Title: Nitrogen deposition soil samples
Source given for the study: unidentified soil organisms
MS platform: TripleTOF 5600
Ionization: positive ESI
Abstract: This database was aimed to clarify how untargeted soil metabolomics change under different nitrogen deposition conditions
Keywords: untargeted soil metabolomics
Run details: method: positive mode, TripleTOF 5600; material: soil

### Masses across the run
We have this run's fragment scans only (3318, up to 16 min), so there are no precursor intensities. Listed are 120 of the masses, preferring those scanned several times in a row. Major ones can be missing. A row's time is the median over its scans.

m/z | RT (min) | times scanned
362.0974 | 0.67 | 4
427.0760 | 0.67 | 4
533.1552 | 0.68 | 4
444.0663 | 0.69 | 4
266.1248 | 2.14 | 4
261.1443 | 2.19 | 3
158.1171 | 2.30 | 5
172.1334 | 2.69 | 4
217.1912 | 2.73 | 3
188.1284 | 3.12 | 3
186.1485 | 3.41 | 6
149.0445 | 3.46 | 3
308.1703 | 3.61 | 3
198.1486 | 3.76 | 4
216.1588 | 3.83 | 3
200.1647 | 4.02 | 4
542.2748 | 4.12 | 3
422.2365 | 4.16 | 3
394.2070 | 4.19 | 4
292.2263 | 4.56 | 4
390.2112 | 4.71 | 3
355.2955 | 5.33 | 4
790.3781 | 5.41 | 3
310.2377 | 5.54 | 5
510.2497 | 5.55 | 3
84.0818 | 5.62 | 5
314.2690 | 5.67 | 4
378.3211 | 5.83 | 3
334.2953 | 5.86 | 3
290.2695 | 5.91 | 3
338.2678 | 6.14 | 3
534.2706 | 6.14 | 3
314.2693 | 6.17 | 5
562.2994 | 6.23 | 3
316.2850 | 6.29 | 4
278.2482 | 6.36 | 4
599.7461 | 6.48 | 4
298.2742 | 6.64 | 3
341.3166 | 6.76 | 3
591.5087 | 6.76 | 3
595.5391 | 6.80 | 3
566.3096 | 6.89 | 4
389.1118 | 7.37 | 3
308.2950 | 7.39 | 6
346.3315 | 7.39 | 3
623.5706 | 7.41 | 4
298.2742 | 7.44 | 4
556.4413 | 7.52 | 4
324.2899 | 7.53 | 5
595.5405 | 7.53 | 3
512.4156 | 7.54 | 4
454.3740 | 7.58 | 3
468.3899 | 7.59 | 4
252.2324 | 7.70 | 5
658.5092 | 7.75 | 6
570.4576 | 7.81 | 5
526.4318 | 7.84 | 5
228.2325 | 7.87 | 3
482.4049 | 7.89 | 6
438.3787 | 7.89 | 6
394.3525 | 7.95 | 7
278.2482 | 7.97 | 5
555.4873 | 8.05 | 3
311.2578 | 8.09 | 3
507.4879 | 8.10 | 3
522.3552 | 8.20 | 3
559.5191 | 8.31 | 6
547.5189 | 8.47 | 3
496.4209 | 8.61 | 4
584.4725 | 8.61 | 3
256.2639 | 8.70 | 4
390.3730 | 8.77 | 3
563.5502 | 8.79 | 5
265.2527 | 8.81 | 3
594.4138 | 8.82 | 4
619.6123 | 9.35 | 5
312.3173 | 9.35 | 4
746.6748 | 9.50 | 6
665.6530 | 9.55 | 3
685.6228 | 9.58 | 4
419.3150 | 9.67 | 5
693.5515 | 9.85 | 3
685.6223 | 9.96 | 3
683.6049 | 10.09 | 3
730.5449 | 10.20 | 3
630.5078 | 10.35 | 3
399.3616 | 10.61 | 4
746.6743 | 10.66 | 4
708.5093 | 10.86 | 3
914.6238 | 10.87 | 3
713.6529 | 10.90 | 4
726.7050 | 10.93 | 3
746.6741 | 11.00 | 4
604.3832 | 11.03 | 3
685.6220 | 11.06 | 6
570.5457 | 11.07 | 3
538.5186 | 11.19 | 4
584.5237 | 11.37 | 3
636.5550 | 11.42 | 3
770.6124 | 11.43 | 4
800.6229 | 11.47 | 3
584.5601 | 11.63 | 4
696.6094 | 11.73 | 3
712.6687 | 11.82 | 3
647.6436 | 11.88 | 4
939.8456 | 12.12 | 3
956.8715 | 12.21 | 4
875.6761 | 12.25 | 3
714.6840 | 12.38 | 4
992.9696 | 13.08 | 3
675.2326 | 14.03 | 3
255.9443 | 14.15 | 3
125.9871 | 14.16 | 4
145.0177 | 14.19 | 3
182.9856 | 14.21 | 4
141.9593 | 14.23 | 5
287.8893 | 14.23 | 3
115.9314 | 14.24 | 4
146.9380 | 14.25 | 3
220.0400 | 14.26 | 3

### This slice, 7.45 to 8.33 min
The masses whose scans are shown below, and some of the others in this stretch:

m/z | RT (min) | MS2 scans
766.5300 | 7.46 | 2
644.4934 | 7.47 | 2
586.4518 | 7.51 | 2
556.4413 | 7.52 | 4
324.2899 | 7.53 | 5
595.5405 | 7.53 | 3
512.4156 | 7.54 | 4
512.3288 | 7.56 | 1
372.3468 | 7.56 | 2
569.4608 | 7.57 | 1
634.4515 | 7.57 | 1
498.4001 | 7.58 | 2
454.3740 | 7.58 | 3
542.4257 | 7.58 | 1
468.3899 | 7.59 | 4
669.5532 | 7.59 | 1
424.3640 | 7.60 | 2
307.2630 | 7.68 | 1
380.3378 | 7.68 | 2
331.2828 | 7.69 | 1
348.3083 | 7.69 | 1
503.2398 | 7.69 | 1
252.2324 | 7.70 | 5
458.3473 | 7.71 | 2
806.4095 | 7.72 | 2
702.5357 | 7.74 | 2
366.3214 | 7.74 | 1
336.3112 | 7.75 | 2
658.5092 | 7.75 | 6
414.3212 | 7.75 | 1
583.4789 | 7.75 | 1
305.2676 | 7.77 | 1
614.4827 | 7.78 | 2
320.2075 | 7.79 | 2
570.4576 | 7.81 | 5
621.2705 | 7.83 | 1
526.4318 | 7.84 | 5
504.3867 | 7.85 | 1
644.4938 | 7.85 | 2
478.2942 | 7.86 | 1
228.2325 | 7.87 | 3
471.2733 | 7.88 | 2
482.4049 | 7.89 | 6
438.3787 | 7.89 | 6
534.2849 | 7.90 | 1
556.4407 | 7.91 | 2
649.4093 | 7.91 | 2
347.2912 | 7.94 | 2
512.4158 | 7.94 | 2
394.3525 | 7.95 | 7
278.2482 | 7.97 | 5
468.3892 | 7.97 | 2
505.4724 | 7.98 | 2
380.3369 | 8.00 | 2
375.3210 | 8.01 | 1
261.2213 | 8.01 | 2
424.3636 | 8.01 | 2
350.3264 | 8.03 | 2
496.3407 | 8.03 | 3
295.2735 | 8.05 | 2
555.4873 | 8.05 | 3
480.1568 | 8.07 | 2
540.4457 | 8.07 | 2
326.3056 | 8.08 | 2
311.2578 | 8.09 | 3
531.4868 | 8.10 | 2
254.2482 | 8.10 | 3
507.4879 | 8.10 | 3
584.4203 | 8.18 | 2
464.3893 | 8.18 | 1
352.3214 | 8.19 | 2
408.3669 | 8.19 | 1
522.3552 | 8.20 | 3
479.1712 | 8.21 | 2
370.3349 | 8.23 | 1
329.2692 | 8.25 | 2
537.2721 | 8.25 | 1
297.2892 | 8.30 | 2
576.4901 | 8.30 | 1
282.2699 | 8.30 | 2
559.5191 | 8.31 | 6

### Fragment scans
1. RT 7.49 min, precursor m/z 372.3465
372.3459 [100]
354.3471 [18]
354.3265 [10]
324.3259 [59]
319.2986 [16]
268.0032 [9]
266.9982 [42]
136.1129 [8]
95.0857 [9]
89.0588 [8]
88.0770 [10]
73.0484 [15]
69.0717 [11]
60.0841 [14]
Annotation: Best ion formula, uncertain: C22H46NO3+.

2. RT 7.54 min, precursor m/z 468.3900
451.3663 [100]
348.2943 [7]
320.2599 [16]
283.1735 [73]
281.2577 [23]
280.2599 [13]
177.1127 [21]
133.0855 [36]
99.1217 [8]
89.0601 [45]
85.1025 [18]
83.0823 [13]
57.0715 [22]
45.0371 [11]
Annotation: Tentatively Hexaethylene glycol monododecyl ether, CCCCCCCCCCCCOCCOCCOCCOCCOCCOCCO or a related isomer (C24H50O7, [M+NH4]+). Confidence 0.62. Likely class: Organooxygen compounds.
Peaks:
  57.0715 = C4H9+
  85.1025 = C6H13+
  283.1735 = C12H27O7+
  451.3663 = C24H51O7+

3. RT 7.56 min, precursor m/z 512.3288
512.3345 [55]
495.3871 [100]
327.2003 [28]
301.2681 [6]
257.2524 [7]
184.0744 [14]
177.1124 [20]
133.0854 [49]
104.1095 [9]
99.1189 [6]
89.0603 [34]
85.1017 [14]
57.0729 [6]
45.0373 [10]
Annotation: Low-mass fragments fit 89.0603 C4H9O2+, 85.1017 C6H13+. Often a marker: 89.0603 (polyethylene glycol unit); isomers are possible.

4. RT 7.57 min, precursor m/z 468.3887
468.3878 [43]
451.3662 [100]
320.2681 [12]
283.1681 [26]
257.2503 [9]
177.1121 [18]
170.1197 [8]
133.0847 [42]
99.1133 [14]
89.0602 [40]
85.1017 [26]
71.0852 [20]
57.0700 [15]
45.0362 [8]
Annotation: Tentatively Hexaethylene glycol monododecyl ether, CCCCCCCCCCCCOCCOCCOCCOCCOCCOCCO or a related isomer (C24H50O7, [M+NH4]+). Confidence 0.61.
Peaks:
  57.0700 = C4H9+
  71.0852 = C5H11+
  85.1017 = C6H13+
  257.2503 = C16H33O2+
  451.3662 = C24H51O7+
  468.3878 = C24H54NO7+ precursor

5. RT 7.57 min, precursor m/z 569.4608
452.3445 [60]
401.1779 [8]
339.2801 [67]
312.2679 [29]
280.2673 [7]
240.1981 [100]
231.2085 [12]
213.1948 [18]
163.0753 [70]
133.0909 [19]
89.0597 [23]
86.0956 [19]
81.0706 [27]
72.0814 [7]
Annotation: Low-mass fragments fit 89.0597 C4H9O2+, 86.0956 C5H12N+, 81.0706 C6H9+, 72.0814 C4H10N+. Often a marker: 89.0597 (polyethylene glycol unit), 86.0956 (leucine or isoleucine immonium); isomers are possible.

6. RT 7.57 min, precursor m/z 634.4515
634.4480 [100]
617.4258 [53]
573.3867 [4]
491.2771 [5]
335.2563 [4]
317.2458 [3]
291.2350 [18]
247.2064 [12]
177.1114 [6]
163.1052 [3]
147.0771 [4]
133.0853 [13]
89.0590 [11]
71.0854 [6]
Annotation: Level 3: C33H60O10 | [M+NH4]+ | Nonoxynol-9 or isomer | C(CCCC)CCCCc1ccc(OCCOCCOCCOCCOCCOCCOCCOCCOCCO)cc1.
Peaks:
  71.0854 = C5H11+
  89.0590 = C4H9O2+
  133.0853 = C6H13O3+
  177.1114 = C8H17O4+
  247.2064 = C17H27O+
  291.2350 = C19H31O2+
  335.2563 = C21H35O3+
  617.4258 = C33H61O10+
  634.4480 = C33H64NO10+ precursor

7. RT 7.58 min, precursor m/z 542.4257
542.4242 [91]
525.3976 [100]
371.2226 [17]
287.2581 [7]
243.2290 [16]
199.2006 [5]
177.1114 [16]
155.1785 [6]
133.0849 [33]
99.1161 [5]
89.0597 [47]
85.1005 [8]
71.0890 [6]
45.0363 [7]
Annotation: C27H60NO9+; most likely C27H56O9 as [M+NH4]+. No structure assigned. Confidence 0.92.
Peaks:
  85.1005 = C6H13+
  89.0597 = C4H9O2+
  99.1161 = C7H15+
  133.0849 = C6H13O3+
  155.1785 = C11H23+
  177.1114 = C8H17O4+
  287.2581 = C17H35O3+
  525.3976 = C27H57O9+
  542.4242 = C27H60NO9+ precursor
Chance of each structure for C27H56O9 [M+NH4]+:
  CCCCCCCCCCCOCCOCCOCCOCCOCCOCCOCCOCCO: 57%
  none of these: 43%

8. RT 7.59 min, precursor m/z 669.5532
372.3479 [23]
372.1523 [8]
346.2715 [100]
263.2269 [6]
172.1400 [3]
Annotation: Best ion formula, uncertain: C40H74N2NaO4+. Another ion of the same compound would help confirm this. Confidence 0.62.
Peaks:
  372.3479 = C22H46NO3+

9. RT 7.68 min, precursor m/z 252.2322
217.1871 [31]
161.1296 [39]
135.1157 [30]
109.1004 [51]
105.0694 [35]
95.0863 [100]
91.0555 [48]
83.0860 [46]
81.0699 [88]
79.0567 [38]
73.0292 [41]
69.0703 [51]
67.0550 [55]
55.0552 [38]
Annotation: The ion is C16H30NO+. Confidence 1.00.
Peaks:
  55.0552 = C4H7+
  67.0550 = C5H7+
  69.0703 = C5H9+
  81.0699 = C6H9+
  83.0860 = C6H11+
  91.0555 = C7H7+
  95.0863 = C7H11+
  105.0694 = C8H9+
  109.1004 = C8H13+
  135.1157 = C10H15+

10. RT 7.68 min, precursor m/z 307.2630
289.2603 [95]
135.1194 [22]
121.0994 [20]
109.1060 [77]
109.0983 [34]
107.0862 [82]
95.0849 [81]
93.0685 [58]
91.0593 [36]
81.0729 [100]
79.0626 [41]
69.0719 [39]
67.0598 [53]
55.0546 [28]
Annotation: Low-mass fragments fit 107.0862 C8H11+, 55.0546 C4H7+.

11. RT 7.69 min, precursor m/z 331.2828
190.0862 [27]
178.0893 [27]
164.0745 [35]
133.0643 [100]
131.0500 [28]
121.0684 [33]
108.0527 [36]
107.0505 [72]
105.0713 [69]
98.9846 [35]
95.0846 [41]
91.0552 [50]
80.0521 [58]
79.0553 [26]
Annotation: Formula candidates: C19H39O4+, score 0.37. Low-mass fragments fit 91.0552 C7H7+, 79.0553 C6H7+. Often a marker: 91.0552 (benzyl or tropylium); isomers are possible.

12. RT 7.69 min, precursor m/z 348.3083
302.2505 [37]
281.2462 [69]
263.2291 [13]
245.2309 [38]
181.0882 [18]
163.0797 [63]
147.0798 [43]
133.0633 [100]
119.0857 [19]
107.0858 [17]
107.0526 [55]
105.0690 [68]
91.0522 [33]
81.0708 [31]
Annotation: Low-mass fragments fit 107.0858 C8H11+, 81.0708 C6H9+.

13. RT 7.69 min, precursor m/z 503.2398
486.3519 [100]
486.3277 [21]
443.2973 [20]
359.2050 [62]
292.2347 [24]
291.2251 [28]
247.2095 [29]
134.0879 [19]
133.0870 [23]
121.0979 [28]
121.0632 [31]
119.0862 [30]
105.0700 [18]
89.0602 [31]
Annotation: Low-mass fragments fit 119.0862 C9H11+, 89.0602 C4H9O2+. Often a marker: 89.0602 (polyethylene glycol unit); isomers are possible.

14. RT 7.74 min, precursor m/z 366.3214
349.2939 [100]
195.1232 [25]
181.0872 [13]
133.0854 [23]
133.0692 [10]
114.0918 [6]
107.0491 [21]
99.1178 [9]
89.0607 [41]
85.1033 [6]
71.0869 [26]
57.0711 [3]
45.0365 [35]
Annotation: C19H44NO5+; most likely C19H40O5 as [M+NH4]+. No structure assigned. Confidence 0.98.
Peaks:
  71.0869 = C5H11+
  99.1178 = C7H15+
  107.0491 = C7H7O+
  195.1232 = C8H19O5+
  349.2939 = C19H41O5+
Chance of each structure for C19H40O5 [M+NH4]+:
  2-[2-[2-(2-undecoxyethoxy)ethoxy]ethoxy]ethanol, CCCCCCCCCCCOCCOCCOCCOCCO: 49%
  2-[2-[2-[2-(8-methyldecoxy)ethoxy]ethoxy]ethoxy]ethanol, CCC(C)CCCCCCCOCCOCCOCCOCCO: 6%
  2-[2-[2-[2-(9-methyldecoxy)ethoxy]ethoxy]ethoxy]ethanol, CC(C)CCCCCCCCOCCOCCOCCOCCO: 4%
  2-[2-[2-[2-(5-methyldecoxy)ethoxy]ethoxy]ethoxy]ethanol, CCCCCC(C)CCCCOCCOCCOCCOCCO: 4%
  2-[2-[2-[2-(3-methyldecoxy)ethoxy]ethoxy]ethoxy]ethanol, CCCCCCCC(C)CCOCCOCCOCCOCCO: 3%
  none of these: 34%

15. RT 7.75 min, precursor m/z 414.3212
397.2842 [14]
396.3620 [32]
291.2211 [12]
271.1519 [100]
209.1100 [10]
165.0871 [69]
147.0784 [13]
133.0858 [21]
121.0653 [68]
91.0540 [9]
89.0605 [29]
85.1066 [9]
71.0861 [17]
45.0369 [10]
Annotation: C23H44NO5+; most likely C23H40O5 as [M+NH4]+. No structure assigned. Confidence 0.93.
Peaks:
  71.0861 = C5H11+
  91.0540 = C7H7+
  121.0653 = C8H9O+
  271.1519 = C14H23O5+

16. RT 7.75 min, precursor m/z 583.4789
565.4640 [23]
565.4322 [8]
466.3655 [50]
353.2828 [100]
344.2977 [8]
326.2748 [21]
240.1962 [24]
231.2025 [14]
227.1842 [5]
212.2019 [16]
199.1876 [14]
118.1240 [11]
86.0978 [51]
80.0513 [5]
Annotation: Low-mass fragments fit 118.1240 C6H16NO+, 86.0978 C5H12N+. Often a marker: 86.0978 (leucine or isoleucine immonium); isomers are possible.

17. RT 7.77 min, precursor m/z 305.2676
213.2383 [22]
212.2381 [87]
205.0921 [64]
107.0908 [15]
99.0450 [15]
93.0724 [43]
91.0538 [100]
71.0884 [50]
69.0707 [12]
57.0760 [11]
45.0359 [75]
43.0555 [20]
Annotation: Low-mass fragments fit 69.0707 C5H9+, 43.0555 C3H7+.

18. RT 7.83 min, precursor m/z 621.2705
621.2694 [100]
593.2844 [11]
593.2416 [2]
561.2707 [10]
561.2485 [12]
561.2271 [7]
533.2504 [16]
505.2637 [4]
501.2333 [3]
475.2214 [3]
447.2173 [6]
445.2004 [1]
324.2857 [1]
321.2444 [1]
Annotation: Mass differences fit C2H4 to 593.2416, C2H4O2 to 561.2485.

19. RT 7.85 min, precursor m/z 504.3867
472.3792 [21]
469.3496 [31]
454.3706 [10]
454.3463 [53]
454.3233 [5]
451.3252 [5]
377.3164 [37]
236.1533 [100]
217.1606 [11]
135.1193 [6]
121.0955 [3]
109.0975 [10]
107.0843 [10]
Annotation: The ion is C25H55NNaO7+. Another ion of the same compound would help confirm this. Confidence 0.92.
Peaks:
  217.1606 = C15H21O+

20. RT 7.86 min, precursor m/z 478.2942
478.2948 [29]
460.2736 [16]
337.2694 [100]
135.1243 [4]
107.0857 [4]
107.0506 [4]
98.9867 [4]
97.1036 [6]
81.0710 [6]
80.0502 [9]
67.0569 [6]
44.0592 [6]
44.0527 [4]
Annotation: Best ion formula, uncertain: C23H45NO7P+. A better scan would help confirm this.

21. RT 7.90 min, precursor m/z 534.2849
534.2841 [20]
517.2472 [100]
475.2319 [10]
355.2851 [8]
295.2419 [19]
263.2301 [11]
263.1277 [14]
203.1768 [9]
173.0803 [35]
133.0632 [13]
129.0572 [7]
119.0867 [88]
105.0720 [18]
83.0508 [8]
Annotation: Low-mass fragments fit 119.0867 C9H11+, 83.0508 C5H7O+.

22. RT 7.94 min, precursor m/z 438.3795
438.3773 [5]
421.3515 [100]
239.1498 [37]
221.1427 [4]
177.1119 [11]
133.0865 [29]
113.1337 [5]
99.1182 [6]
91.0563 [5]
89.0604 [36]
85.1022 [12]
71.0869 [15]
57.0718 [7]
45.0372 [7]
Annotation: C23H52NO6+; most likely C23H48O6 as [M+NH4]+. No structure assigned. Confidence 0.99.
Peaks:
  71.0869 = C5H11+
  85.1022 = C6H13+
  99.1182 = C7H15+
  113.1337 = C8H17+
  239.1498 = C10H23O6+
  421.3515 = C23H49O6+
  438.3773 = C23H52NO6+ precursor
Chance of each structure for C23H48O6 [M+NH4]+:
  2-[2-[2-[2-(2-tridecoxyethoxy)ethoxy]ethoxy]ethoxy]ethanol, CCCCCCCCCCCCCOCCOCCOCCOCCOCCO: 13%
  CC(C)CCCCCCCCCCOCCOCCOCCOCCOCCO: 9%
  CCCCCCCCCCC(C)COCCOCCOCCOCCOCCO (in silico): 3%
  none of these: 75%

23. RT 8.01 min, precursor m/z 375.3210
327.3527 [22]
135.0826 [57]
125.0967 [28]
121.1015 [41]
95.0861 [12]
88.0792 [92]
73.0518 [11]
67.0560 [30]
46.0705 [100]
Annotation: Low-mass fragments fit 121.1015 C9H13+, 95.0861 C7H11+.

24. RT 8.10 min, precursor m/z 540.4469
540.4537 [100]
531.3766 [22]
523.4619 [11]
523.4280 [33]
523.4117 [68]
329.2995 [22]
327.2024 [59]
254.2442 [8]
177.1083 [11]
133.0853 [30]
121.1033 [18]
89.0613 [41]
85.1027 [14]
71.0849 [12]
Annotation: Best ion formula, uncertain: C28H62NO8+.

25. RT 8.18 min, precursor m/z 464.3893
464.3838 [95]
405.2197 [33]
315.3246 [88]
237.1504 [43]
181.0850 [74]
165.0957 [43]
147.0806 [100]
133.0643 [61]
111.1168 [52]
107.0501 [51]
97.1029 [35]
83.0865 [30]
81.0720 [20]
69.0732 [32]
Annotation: Low-mass fragments fit 111.1168 C8H15+, 97.1029 C7H13+, 83.0865 C6H11+.

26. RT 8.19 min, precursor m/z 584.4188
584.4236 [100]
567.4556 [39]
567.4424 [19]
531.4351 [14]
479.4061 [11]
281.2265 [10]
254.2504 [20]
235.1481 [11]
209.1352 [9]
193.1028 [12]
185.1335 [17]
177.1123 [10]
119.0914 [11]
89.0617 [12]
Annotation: No confident match or formula.

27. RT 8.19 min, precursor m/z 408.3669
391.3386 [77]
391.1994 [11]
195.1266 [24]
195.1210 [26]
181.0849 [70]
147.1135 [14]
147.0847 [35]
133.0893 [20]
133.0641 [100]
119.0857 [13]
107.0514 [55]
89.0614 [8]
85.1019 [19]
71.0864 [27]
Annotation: Mass differences fit NH3 to 391.3386. Low-mass fragments fit 89.0614 C4H9O2+, 85.1019 C6H13+, 71.0864 C5H11+.

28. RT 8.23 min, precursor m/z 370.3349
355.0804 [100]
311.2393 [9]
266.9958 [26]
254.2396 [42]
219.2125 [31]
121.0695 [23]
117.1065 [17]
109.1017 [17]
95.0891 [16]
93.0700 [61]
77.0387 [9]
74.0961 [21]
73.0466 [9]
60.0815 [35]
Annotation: Low-mass fragments fit 109.1017 C8H13+, 93.0700 C7H9+, 77.0387 C6H5+, 74.0961 C4H12N+, 60.0815 C3H10N+.

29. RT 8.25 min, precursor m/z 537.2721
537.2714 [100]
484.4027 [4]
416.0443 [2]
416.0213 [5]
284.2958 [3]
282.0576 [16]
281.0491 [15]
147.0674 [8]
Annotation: Formula candidates: C32H38N2NaO4+, score 0.46.

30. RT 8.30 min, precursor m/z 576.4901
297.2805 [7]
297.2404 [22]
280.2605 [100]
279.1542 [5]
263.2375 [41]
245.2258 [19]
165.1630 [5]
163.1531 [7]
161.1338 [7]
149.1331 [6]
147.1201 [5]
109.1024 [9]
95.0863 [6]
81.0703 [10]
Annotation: Low-mass fragments fit 149.1331 C11H17+, 109.1024 C8H13+, 95.0863 C7H11+, 81.0703 C6H9+.

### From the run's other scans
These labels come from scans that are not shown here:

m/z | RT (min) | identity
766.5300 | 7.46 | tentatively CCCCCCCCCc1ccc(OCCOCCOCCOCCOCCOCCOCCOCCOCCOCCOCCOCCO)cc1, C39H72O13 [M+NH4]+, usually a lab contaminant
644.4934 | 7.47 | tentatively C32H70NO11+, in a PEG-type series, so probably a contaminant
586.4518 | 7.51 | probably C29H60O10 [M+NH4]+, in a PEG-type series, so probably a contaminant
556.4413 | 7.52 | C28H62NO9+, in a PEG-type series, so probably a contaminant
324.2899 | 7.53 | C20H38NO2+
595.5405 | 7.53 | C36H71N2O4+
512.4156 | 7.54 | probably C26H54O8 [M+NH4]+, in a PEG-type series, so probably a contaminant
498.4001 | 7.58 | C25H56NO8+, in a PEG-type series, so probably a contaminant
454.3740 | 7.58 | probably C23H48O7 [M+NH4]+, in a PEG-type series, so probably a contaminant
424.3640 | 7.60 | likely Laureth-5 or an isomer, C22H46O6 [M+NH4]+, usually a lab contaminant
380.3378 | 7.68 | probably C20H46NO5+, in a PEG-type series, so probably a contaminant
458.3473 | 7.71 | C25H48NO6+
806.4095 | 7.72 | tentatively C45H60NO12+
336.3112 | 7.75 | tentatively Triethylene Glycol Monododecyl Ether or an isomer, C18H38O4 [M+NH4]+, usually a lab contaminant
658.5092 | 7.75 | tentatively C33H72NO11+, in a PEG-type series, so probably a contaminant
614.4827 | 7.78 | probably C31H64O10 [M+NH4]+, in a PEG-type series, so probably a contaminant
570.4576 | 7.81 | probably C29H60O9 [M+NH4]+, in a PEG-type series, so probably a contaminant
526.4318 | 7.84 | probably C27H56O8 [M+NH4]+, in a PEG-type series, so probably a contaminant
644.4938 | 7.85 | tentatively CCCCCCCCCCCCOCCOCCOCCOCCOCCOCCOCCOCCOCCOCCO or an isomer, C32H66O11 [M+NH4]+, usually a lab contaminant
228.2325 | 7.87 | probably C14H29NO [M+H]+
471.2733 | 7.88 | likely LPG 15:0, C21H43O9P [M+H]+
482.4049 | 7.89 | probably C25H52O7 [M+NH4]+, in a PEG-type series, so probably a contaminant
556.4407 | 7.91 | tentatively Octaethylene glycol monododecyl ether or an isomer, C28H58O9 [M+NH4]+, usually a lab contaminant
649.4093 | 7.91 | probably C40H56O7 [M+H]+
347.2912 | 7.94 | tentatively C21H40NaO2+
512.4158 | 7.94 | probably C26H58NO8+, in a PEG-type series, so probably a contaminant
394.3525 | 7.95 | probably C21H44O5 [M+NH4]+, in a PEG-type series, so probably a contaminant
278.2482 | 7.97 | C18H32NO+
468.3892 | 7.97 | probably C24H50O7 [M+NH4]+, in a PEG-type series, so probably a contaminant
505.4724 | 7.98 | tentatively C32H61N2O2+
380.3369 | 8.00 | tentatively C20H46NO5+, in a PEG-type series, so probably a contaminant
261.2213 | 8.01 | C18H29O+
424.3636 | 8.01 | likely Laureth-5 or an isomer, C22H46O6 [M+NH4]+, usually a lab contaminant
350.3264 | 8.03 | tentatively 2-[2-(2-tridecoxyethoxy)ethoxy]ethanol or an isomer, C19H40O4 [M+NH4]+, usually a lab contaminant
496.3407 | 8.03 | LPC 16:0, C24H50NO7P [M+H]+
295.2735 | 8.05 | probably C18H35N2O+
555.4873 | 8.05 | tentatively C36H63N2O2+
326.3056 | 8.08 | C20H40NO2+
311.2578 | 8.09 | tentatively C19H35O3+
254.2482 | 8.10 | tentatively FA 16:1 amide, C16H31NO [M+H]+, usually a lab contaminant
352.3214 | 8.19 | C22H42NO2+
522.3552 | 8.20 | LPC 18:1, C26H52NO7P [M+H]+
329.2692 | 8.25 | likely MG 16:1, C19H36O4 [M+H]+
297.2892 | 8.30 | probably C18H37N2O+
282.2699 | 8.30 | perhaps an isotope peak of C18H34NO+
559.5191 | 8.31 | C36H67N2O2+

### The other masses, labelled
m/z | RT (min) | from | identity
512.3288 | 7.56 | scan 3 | not assigned
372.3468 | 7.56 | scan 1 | tentatively C22H46NO3+
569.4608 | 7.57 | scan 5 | not assigned
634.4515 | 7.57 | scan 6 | tentatively Nonoxynol-9 or an isomer, C33H60O10 [M+NH4]+, usually a lab contaminant
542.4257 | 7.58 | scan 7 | probably C27H56O9 [M+NH4]+, in a PEG-type series, so probably a contaminant
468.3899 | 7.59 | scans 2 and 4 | tentatively Hexaethylene glycol monododecyl ether or an isomer, C24H50O7 [M+NH4]+, usually a lab contaminant
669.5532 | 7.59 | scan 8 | tentatively C40H74N2NaO4+
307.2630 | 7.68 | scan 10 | not assigned
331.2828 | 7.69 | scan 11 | not assigned
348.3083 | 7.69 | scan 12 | not assigned
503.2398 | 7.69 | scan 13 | not assigned
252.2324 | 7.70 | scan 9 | C16H30NO+
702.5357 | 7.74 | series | likely a PEG-type polymer or detergent, in a series 44.026 Da apart in neutral mass
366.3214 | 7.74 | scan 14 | probably C19H40O5 [M+NH4]+, in a PEG-type series, so probably a contaminant
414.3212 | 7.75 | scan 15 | probably C23H40O5 [M+NH4]+
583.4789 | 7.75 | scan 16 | not assigned
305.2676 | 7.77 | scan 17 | not assigned
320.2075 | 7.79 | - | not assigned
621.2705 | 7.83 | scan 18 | not assigned
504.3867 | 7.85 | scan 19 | probably C25H55NNaO7+
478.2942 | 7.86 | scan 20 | tentatively C23H45NO7P+
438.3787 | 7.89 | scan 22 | probably C23H48O6 [M+NH4]+, in a PEG-type series, so probably a contaminant
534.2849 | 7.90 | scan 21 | not assigned
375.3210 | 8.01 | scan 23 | not assigned
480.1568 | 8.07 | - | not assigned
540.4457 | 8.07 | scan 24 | tentatively C28H62NO8+, in a PEG-type series, so probably a contaminant
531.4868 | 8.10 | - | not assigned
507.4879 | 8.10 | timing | probably [2M+H]+ of the molecule that gives 254.2482 (tentatively FA 16:1 amide), usually a lab contaminant
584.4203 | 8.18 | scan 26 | not assigned
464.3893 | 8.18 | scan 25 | not assigned
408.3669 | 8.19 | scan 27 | not assigned
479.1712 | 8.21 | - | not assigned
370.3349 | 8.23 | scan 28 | not assigned
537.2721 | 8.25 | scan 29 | not assigned
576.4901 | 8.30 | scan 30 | not assigned

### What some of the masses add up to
- At 8.10 min, 2 masses probably come from one molecule, tentatively FA 16:1 amide (C16H31NO), usually a lab contaminant: 254.2482 [M+H]+ and 507.4879 [2M+H]+.